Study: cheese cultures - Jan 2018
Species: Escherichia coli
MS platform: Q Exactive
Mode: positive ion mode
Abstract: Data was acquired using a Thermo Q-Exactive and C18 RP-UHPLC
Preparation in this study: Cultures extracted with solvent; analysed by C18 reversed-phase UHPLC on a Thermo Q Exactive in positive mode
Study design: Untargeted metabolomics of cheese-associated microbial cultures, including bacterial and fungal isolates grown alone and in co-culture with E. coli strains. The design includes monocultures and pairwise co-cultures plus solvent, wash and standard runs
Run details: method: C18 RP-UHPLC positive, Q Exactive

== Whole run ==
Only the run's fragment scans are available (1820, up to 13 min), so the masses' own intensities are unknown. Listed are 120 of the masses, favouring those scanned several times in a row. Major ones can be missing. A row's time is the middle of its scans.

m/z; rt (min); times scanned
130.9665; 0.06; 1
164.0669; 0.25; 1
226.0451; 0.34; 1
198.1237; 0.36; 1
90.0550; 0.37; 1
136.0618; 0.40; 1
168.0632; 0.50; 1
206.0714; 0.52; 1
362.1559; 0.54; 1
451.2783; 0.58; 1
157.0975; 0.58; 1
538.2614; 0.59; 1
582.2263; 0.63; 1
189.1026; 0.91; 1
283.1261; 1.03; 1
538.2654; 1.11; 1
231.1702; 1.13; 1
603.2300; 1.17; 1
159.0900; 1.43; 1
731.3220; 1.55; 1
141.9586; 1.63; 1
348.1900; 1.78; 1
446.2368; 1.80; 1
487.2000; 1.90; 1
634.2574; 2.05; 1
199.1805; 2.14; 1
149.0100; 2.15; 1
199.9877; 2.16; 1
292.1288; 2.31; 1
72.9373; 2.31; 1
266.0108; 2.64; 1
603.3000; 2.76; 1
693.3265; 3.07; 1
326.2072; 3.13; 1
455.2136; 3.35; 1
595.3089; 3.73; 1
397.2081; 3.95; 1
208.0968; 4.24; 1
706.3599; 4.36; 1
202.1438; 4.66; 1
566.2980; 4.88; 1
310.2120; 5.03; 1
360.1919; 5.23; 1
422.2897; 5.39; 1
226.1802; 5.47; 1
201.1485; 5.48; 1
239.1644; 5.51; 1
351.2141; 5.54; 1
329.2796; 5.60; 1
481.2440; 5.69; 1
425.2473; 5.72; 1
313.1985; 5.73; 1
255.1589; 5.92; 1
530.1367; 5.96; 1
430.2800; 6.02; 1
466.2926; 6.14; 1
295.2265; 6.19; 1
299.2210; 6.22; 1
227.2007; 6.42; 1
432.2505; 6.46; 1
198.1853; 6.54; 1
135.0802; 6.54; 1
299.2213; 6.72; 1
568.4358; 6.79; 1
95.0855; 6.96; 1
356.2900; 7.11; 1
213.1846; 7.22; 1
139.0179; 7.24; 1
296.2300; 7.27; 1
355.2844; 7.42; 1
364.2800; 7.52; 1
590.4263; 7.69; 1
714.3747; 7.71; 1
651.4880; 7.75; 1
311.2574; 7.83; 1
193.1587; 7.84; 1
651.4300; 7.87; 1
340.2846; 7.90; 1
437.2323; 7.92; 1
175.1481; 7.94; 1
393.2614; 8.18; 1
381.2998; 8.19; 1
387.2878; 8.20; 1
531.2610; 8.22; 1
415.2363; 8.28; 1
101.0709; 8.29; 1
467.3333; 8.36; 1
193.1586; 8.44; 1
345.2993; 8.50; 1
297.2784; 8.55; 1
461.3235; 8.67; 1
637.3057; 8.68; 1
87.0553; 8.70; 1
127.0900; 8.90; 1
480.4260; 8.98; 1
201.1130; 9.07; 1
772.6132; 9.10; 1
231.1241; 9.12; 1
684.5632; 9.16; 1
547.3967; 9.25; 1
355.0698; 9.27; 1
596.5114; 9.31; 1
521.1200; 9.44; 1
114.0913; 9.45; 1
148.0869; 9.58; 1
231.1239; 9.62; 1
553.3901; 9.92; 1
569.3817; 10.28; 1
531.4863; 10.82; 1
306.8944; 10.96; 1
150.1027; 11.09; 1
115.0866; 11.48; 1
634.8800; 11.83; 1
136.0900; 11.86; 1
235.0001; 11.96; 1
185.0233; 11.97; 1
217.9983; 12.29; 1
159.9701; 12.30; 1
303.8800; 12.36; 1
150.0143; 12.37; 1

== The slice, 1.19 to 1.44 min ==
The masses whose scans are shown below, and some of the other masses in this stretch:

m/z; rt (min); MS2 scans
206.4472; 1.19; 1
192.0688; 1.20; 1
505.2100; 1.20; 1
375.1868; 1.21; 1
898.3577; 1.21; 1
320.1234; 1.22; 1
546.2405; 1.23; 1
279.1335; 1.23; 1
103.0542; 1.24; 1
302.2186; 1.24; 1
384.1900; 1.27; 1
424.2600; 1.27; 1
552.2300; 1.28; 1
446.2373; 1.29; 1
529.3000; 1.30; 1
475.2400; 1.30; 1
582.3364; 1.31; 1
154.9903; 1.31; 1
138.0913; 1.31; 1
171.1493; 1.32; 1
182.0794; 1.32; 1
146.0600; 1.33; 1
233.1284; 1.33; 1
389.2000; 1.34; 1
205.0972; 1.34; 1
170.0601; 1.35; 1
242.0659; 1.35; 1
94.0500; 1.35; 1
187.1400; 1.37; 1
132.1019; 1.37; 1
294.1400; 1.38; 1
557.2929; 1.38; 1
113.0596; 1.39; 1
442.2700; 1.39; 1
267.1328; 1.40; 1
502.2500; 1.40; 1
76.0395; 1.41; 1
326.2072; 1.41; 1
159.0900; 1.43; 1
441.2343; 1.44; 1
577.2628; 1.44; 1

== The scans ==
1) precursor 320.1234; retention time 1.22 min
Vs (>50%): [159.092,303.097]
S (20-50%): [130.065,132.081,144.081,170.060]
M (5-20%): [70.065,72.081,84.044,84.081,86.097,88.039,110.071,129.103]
[M+H]+ of C15H17N3O5; probably Tryptophyl-Aspartate, NC(Cc1c[nH]c2ccccc12)C(=O)NC(CC(=O)O)C(=O)O or a near isomer. Confidence 0.71. Likely class: Carboxylic acids and derivatives.
Peaks: 303.097 C15H15N2O5+ loss of NH3; 170.060 C11H8NO+; 159.092 C10H11N2+; 144.081 C10H10N+; 132.081 C9H10N+; 130.065 C9H8N+; 129.103 C6H13N2O+; 110.071 C5H8N3+; 88.039 C3H6NO2+; 86.097 C5H12N+; 84.081 C5H10N+; 84.044 C4H6NO+; 72.081 C4H10N+; 70.065 C4H8N+

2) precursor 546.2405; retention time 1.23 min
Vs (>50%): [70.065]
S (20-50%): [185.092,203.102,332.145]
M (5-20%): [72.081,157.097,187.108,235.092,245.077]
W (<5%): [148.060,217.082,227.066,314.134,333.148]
Small ions: 157.097 C7H13N2O2+, 72.081 C4H10N+, 70.065 C4H8N+. Ranked ion formulas (unconfirmed): C22H36N5O11+, score 0.19.

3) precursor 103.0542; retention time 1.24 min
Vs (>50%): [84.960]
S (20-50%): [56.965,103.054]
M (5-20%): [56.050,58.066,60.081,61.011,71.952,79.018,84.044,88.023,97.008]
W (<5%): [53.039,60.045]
Tentative composition C8H7+. This ion alone may not settle the call. Much of the strong signal is not assigned to this ion.

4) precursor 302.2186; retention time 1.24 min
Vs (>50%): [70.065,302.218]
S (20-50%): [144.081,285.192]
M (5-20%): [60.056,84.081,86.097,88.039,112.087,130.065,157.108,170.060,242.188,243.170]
Likely formula C13H27N5O3 ([M+H]+, ion C13H28N5O3+). Confidence 0.99. Likely class: Carboxylic acids and derivatives.
Peaks: 302.218 precursor; 285.192 C13H25N4O3+ loss of NH3; 243.170 C12H23N2O3+ loss of CH5N3; 157.108 C6H13N4O+; 144.081 C10H10N+; 130.065 C9H8N+; 112.087 C5H10N3+; 88.039 C3H6NO2+; 86.097 C5H12N+; 84.081 C5H10N+; 70.065 C4H8N+

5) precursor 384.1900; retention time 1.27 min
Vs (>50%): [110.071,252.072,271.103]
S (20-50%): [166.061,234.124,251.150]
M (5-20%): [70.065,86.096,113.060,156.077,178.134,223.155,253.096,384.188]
Tentatively CCC(C)C(N)C(=O)NC(Cc1cnc[nH]1)C(=O)NC(CC(=O)O)C(=O)O or a related isomer (C16H25N5O6, [M+H]+). Confidence 0.51. Likely class: Polypeptides.
Chance of each structure for C16H25N5O6 [M+H]+: CCC(C)C(N)C(=O)NC(Cc1cnc[nH]1)C(=O)NC(CC(=O)O)C(=O)O: 0.07; CC(C)CC(N)C(=O)NC(Cc1cnc[nH]1)C(=O)NC(CC(=O)O)C(=O)O: 0.03; none of these: 0.90
Peaks: 384.188 precursor; 271.103 C10H15N4O5+; 253.096 C13H11N5O+•; 252.072 C9H10N5O4+; 251.150 C12H19N4O2+; 234.124 C12H16N3O2+; 223.155 C11H19N4O+; 178.134 C10H16N3+; 166.061 C7H8N3O2+; 156.077 C6H10N3O2+; 113.060 C6H9O2+; 110.071 C5H8N3+; 86.096 C5H12N+; 70.065 C4H8N+

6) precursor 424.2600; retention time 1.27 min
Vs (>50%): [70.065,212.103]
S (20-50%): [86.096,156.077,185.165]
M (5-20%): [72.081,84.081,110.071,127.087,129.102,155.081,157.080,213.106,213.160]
Small ions: 156.077 C6H10N3O2+, 129.102 C6H13N2O+, 127.087 C6H11N2O+, 110.071 C5H8N3+, 86.096 C5H12N+, 84.081 C5H10N+, 72.081 C4H10N+, 70.065 C4H8N+. Ranked ion formulas (unconfirmed): C25H34N3O3+, score 0.24.

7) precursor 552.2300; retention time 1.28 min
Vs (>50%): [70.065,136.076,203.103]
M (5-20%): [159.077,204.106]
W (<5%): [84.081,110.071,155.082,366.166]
Tentatively CC(NC(=O)C(N)CC(=O)O)C(=O)NC(Cc1ccc(O)cc1)C(=O)N1CCCC1C(=O)NC(CO)C(=O)O or a related isomer (C24H33N5O10, [M+H]+). Confidence 0.52. Likely class: Polypeptides.
Chance of each structure for C24H33N5O10 [M+H]+: CC(NC(=O)C(N)CC(=O)O)C(=O)NC(Cc1ccc(O)cc1)C(=O)N1CCCC1C(=O)NC(CO)C(=O)O: 0.24; NCC(=O)NC(CCC(=O)O)C(=O)NC(Cc1ccc(O)cc1)C(=O)N1CCCC1C(=O)NC(CO)C(=O)O (in silico): 0.03; none of these: 0.73
Peaks: 203.103 C8H15N2O4+; 159.077 C6H11N2O3+; 136.076 C8H10NO+; 70.065 C4H8N+

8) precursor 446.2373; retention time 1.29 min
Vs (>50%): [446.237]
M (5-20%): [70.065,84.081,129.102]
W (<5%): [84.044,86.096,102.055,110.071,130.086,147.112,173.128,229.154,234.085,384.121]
Small ions: 147.112 C6H15N2O2+, 130.086 C6H12NO2+, 129.102 C6H13N2O+, 110.071 C5H8N3+, 102.055 C4H8NO2+, 86.096 C5H12N+, 84.081 C5H10N+, 84.044 C4H6NO+, 70.065 C4H8N+.

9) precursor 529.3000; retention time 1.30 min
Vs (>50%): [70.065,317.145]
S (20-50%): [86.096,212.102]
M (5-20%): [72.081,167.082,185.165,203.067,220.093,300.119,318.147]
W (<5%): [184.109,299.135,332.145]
Tentatively CCC(C)C(N)C(=O)NC(C(=O)N1CCCC1C(=O)NC(CC(N)=O)C(=O)NC(CO)C(=O)O)C(C)C or a related isomer (C23H40N6O8, [M+H]+). Confidence 0.51.
Peaks: 332.145 C13H22N3O7+; 317.145 C12H21N4O6+; 300.119 C12H18N3O6+; 299.135 C12H19N4O5+; 220.093 C7H14N3O5+; 212.102 C9H14N3O3+; 203.067 C7H11N2O5+; 185.165 C10H21N2O+; 184.109 C8H14N3O2+; 167.082 C8H11N2O2+; 86.096 C5H12N+; 72.081 C4H10N+; 70.065 C4H8N+

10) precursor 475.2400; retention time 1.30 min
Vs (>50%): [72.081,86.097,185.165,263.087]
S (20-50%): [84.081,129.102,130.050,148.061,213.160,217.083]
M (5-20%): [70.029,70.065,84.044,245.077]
Likely formula C20H34N4O9 ([M+H]+, ion C20H35N4O9+). Confidence 0.96. Likely class: Polypeptides.
Peaks: 263.087 C9H15N2O7+; 245.077 C9H13N2O6+; 217.083 C8H13N2O5+; 213.160 C11H21N2O2+; 185.165 C10H21N2O+; 148.061 C5H10NO4+; 130.050 C5H8NO3+; 129.102 C6H13N2O+; 86.097 C5H12N+; 84.081 C5H10N+; 84.044 C4H6NO+; 72.081 C4H10N+; 70.065 C4H8N+; 70.029 C3H4NO+

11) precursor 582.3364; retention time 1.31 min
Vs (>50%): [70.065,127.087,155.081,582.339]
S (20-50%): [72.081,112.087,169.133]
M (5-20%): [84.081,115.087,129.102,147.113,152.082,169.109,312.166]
Likely formula C25H43N9O7 ([M+H]+, ion C25H44N9O7+). Confidence 0.99. Likely class: Polypeptides.
Peaks: 582.339 precursor; 312.166 C13H22N5O4+; 169.133 C9H17N2O+; 169.109 C7H13N4O+; 155.081 C7H11N2O2+; 152.082 C7H10N3O+; 147.113 C6H15N2O2+; 129.102 C6H13N2O+; 127.087 C6H11N2O+; 115.087 C5H11N2O+; 112.087 C5H10N3+; 84.081 C5H10N+; 72.081 C4H10N+; 70.065 C4H8N+

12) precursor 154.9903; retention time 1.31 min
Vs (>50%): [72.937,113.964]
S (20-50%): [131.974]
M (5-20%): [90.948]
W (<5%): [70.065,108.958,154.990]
Reads as inorganic or metal-containing ion. Confidence 0.80.

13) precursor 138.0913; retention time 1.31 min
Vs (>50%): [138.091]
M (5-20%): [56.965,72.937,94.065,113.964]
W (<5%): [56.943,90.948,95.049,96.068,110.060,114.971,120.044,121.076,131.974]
Ion formula C8H12NO+; adduct and structure open.

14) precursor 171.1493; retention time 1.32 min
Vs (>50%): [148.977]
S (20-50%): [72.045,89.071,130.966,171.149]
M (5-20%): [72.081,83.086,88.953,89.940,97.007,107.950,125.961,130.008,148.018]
Tentative composition C9H19N2O+. Much of the strong signal is not assigned to this ion.

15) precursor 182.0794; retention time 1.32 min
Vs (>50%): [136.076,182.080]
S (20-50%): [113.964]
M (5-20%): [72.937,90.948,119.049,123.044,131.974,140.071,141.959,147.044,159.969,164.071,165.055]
Small ions: 140.071 C7H10NO2+, 136.076 C8H10NO+, 123.044 C7H7O2+.

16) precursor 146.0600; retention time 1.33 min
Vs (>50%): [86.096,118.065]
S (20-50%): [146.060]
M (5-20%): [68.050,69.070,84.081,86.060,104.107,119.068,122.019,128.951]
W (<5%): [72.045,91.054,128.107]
Tentative composition C9H8NO+. A better scan would help confirm this. Confidence 0.86.
Peaks: 146.060 precursor; 118.065 C8H8N+ loss of CO; 91.054 C7H7+ loss of C2HNO

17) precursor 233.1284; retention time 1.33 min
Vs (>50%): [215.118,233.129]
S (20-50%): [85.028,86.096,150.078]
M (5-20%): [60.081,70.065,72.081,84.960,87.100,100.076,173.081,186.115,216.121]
Tentative composition C13H17N2O2+. This spectrum alone may not be enough to confirm it. Confidence 0.84.
Peaks: 233.129 precursor; 215.118 C13H15N2O+ loss of H2O; 100.076 C5H10NO+; 86.096 C5H12N+; 85.028 C4H5O2+; 72.081 C4H10N+; 70.065 C4H8N+; 60.081 C3H10N+

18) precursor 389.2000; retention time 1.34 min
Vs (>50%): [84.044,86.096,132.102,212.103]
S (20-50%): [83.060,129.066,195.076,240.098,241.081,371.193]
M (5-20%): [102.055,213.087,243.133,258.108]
Small ions: 132.102 C6H14NO2+, 129.066 C5H9N2O2+, 102.055 C4H8NO2+, 86.096 C5H12N+, 84.044 C4H6NO+, 83.060 C4H7N2+. Ranked ion formulas (unconfirmed): C14H30N4NaO7+, score 0.30.

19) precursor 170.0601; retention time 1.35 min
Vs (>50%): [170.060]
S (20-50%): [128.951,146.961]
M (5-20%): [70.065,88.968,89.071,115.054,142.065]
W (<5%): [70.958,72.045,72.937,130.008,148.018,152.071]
Ion formula C11H8NO+; adduct and structure open.

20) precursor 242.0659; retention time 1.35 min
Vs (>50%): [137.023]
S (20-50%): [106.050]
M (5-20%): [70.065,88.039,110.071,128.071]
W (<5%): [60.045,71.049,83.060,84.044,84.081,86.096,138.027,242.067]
Likely formula C10H11NO6 ([M+H]+, ion C10H12NO6+). Confidence 0.96. Likely class: Carboxylic acids and derivatives.
Chance of each structure for C10H11NO6 [M+H]+: N-(2,3-Dihydroxybenzoyl)-serine, O=C(NC(CO)C(=O)O)c1cccc(O)c1O: 0.52; 2-[(2,4-dihydroxybenzoyl)amino]-3-hydroxypropanoic acid, O=C(NC(CO)C(=O)O)c1ccc(O)cc1O: 0.14; 2-[(2,6-dihydroxybenzoyl)amino]-3-hydroxypropanoic acid, O=C(NC(CO)C(=O)O)c1c(O)cccc1O: 0.07; none of these: 0.27
Peaks: 242.067 precursor; 137.023 C7H5O3+; 128.071 C6H10NO2+; 106.050 C3H8NO3+; 88.039 C3H6NO2+; 84.044 C4H6NO+; 70.065 C4H8N+; 60.045 C2H6NO+

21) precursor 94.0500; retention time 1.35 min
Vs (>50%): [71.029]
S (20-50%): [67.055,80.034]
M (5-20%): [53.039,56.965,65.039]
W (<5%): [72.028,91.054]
Tentative composition C2H8NO3+. This ion alone may not settle the call. Much of the strong signal is not assigned to this ion.

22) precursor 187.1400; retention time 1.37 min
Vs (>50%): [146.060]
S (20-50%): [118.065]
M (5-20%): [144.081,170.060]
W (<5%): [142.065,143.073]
Not annotated.

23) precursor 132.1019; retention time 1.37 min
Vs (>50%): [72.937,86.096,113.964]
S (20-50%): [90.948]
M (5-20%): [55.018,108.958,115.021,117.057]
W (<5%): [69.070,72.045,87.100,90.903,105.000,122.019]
Likely formula C6H13NO2 ([M+H]+, ion C6H14NO2+). Much of the strong signal is not assigned to this ion.

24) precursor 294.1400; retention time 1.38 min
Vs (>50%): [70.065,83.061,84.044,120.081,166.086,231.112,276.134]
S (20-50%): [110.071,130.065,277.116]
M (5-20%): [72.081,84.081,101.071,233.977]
Small ions: 101.071 C4H9N2O+, 84.081 C5H10N+, 84.044 C4H6NO+, 83.061 C4H7N2+, 72.081 C4H10N+, 70.065 C4H8N+.

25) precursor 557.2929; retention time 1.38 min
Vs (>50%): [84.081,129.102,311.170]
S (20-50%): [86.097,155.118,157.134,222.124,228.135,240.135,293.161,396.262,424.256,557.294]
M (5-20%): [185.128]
Likely formula C24H40N6O9 ([M+H]+, ion C24H41N6O9+). Confidence 0.73. Likely class: Peptidomimetics.
Peaks: 557.294 precursor; 396.262 C19H34N5O4+; 240.135 C11H18N3O3+; 228.135 C10H18N3O3+; 222.124 C11H16N3O2+; 185.128 C9H17N2O2+; 157.134 C8H17N2O+; 155.118 C8H15N2O+; 129.102 C6H13N2O+; 86.097 C5H12N+; 84.081 C5H10N+

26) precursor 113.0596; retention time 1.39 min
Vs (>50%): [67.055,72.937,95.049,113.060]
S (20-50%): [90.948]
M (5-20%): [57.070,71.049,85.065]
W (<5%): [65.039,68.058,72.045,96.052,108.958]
Likely formula C6H8O2 ([M+H]+, ion C6H9O2+). Confidence 0.81.
Peaks: 113.060 precursor; 95.049 C6H7O+ loss of H2O; 85.065 C5H9O+ loss of CO; 71.049 C4H7O+ loss of C2H2O; 67.055 C5H7+ loss of CH2O2; 57.070 C4H9+ loss of C2O2

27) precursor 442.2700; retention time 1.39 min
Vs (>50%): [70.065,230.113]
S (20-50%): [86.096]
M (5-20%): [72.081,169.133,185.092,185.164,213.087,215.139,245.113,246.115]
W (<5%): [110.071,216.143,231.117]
Tentative composition C25H36N3O4+. This spectrum alone may not be enough to confirm it. Confidence 0.80.
Chance of each structure for C25H35N3O4 [M+H]+: O=C(CCc1ccccc1O)NCCCCNCCCNC(=O)CCc1ccccc1O (in silico): 0.10; none of these: 0.90
Peaks: 230.113 C9H16N3O4+; 215.139 C10H19N2O3+; 213.087 C9H13N2O4+; 185.164 C10H21N2O+; 185.092 C8H13N2O3+; 169.133 C9H17N2O+; 110.071 C5H8N3+; 86.096 C5H12N+; 72.081 C4H10N+; 70.065 C4H8N+

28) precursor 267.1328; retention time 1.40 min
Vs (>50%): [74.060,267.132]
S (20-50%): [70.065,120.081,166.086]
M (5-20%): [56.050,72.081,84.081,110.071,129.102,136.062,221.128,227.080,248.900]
C13H18N2O4, [M+H]+: H-Thr-Phe-OH or an isomer (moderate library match). c1ccccc1CC(NC(=O)C(N)C(C)O)C(=O)O.
Peaks: 267.132 precursor; 221.128 C12H17N2O2+ loss of CH2O2; 166.086 C9H12NO2+; 129.102 C6H13N2O+; 120.081 C8H10N+; 84.081 C5H10N+; 74.060 C3H8NO+; 72.081 C4H10N+; 70.065 C4H8N+; 56.050 C3H6N+

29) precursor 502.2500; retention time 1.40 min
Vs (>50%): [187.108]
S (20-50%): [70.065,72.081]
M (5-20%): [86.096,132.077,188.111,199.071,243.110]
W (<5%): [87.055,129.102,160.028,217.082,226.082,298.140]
Ion formula C21H36N5O9+; adduct and structure open. Confidence 1.00. Likely class: Polypeptides.
Peaks: 243.110 C9H15N4O4+; 199.071 C8H11N2O4+; 187.108 C8H15N2O3+; 132.077 C4H10N3O2+; 86.096 C5H12N+; 72.081 C4H10N+; 70.065 C4H8N+

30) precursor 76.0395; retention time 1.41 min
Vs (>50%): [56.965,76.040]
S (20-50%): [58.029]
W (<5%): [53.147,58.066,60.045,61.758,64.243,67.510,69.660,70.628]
Ion formula C2H6NO2+; adduct and structure open.

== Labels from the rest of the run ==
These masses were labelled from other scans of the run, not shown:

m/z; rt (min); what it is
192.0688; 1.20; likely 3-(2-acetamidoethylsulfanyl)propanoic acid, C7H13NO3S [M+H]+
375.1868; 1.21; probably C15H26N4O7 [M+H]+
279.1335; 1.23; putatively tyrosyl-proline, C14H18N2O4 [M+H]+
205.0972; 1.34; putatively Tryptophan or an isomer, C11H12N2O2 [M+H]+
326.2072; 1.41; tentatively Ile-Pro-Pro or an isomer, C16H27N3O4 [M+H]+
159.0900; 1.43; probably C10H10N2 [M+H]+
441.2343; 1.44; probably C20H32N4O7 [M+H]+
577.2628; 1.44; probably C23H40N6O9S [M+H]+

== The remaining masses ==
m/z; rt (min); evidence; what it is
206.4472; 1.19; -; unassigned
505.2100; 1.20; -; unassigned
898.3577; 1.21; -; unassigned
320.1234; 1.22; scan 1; likely Tryptophyl-Aspartate or an isomer, C15H17N3O5 [M+H]+
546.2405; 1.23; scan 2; unassigned
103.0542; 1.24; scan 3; tentatively C8H7+ (the spectrum may be mixed)
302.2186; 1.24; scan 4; probably C13H27N5O3 [M+H]+
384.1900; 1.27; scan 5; tentatively CCC(C)C(N)C(=O)NC(Cc1cnc[nH]1)C(=O)NC(CC(=O)O)C(=O)O or an isomer, C16H25N5O6 [M+H]+
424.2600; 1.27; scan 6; unassigned
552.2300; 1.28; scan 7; tentatively CC(NC(=O)C(N)CC(=O)O)C(=O)NC(Cc1ccc(O)cc1)C(=O)N1CCCC1C(=O)NC(CO)C(=O)O or an isomer, C24H33N5O10 [M+H]+
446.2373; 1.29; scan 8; unassigned
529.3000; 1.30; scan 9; tentatively CCC(C)C(N)C(=O)NC(C(=O)N1CCCC1C(=O)NC(CC(N)=O)C(=O)NC(CO)C(=O)O)C(C)C or an isomer, C23H40N6O8 [M+H]+
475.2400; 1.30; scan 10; probably C20H34N4O9 [M+H]+
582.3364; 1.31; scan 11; probably C25H43N9O7 [M+H]+
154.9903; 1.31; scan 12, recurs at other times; probably an inorganic or metal-containing ion (perhaps background, or a peak's tail)
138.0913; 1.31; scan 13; probably C8H12NO+
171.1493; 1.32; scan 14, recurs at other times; tentatively C9H19N2O+ (the spectrum may be mixed) (perhaps background, or a peak's tail)
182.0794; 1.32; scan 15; unassigned
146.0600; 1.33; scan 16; tentatively C9H8NO+
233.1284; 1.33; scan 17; tentatively C13H17N2O2+
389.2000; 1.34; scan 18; unassigned
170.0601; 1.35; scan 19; probably C11H8NO+
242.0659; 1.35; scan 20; probably C10H11NO6 [M+H]+
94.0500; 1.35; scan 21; tentatively C2H8NO3+ (the spectrum may be mixed)
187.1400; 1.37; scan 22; unassigned
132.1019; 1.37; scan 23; probably C6H13NO2 [M+H]+ (the spectrum may be mixed)
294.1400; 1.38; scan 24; unassigned
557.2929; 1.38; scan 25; probably C24H40N6O9 [M+H]+
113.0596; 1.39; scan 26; probably C6H8O2 [M+H]+
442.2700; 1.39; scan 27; tentatively C25H36N3O4+
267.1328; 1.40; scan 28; tentatively H-Thr-Phe-OH or an isomer, C13H18N2O4 [M+H]+
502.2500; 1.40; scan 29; C21H36N5O9+
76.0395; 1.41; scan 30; probably C2H6NO2+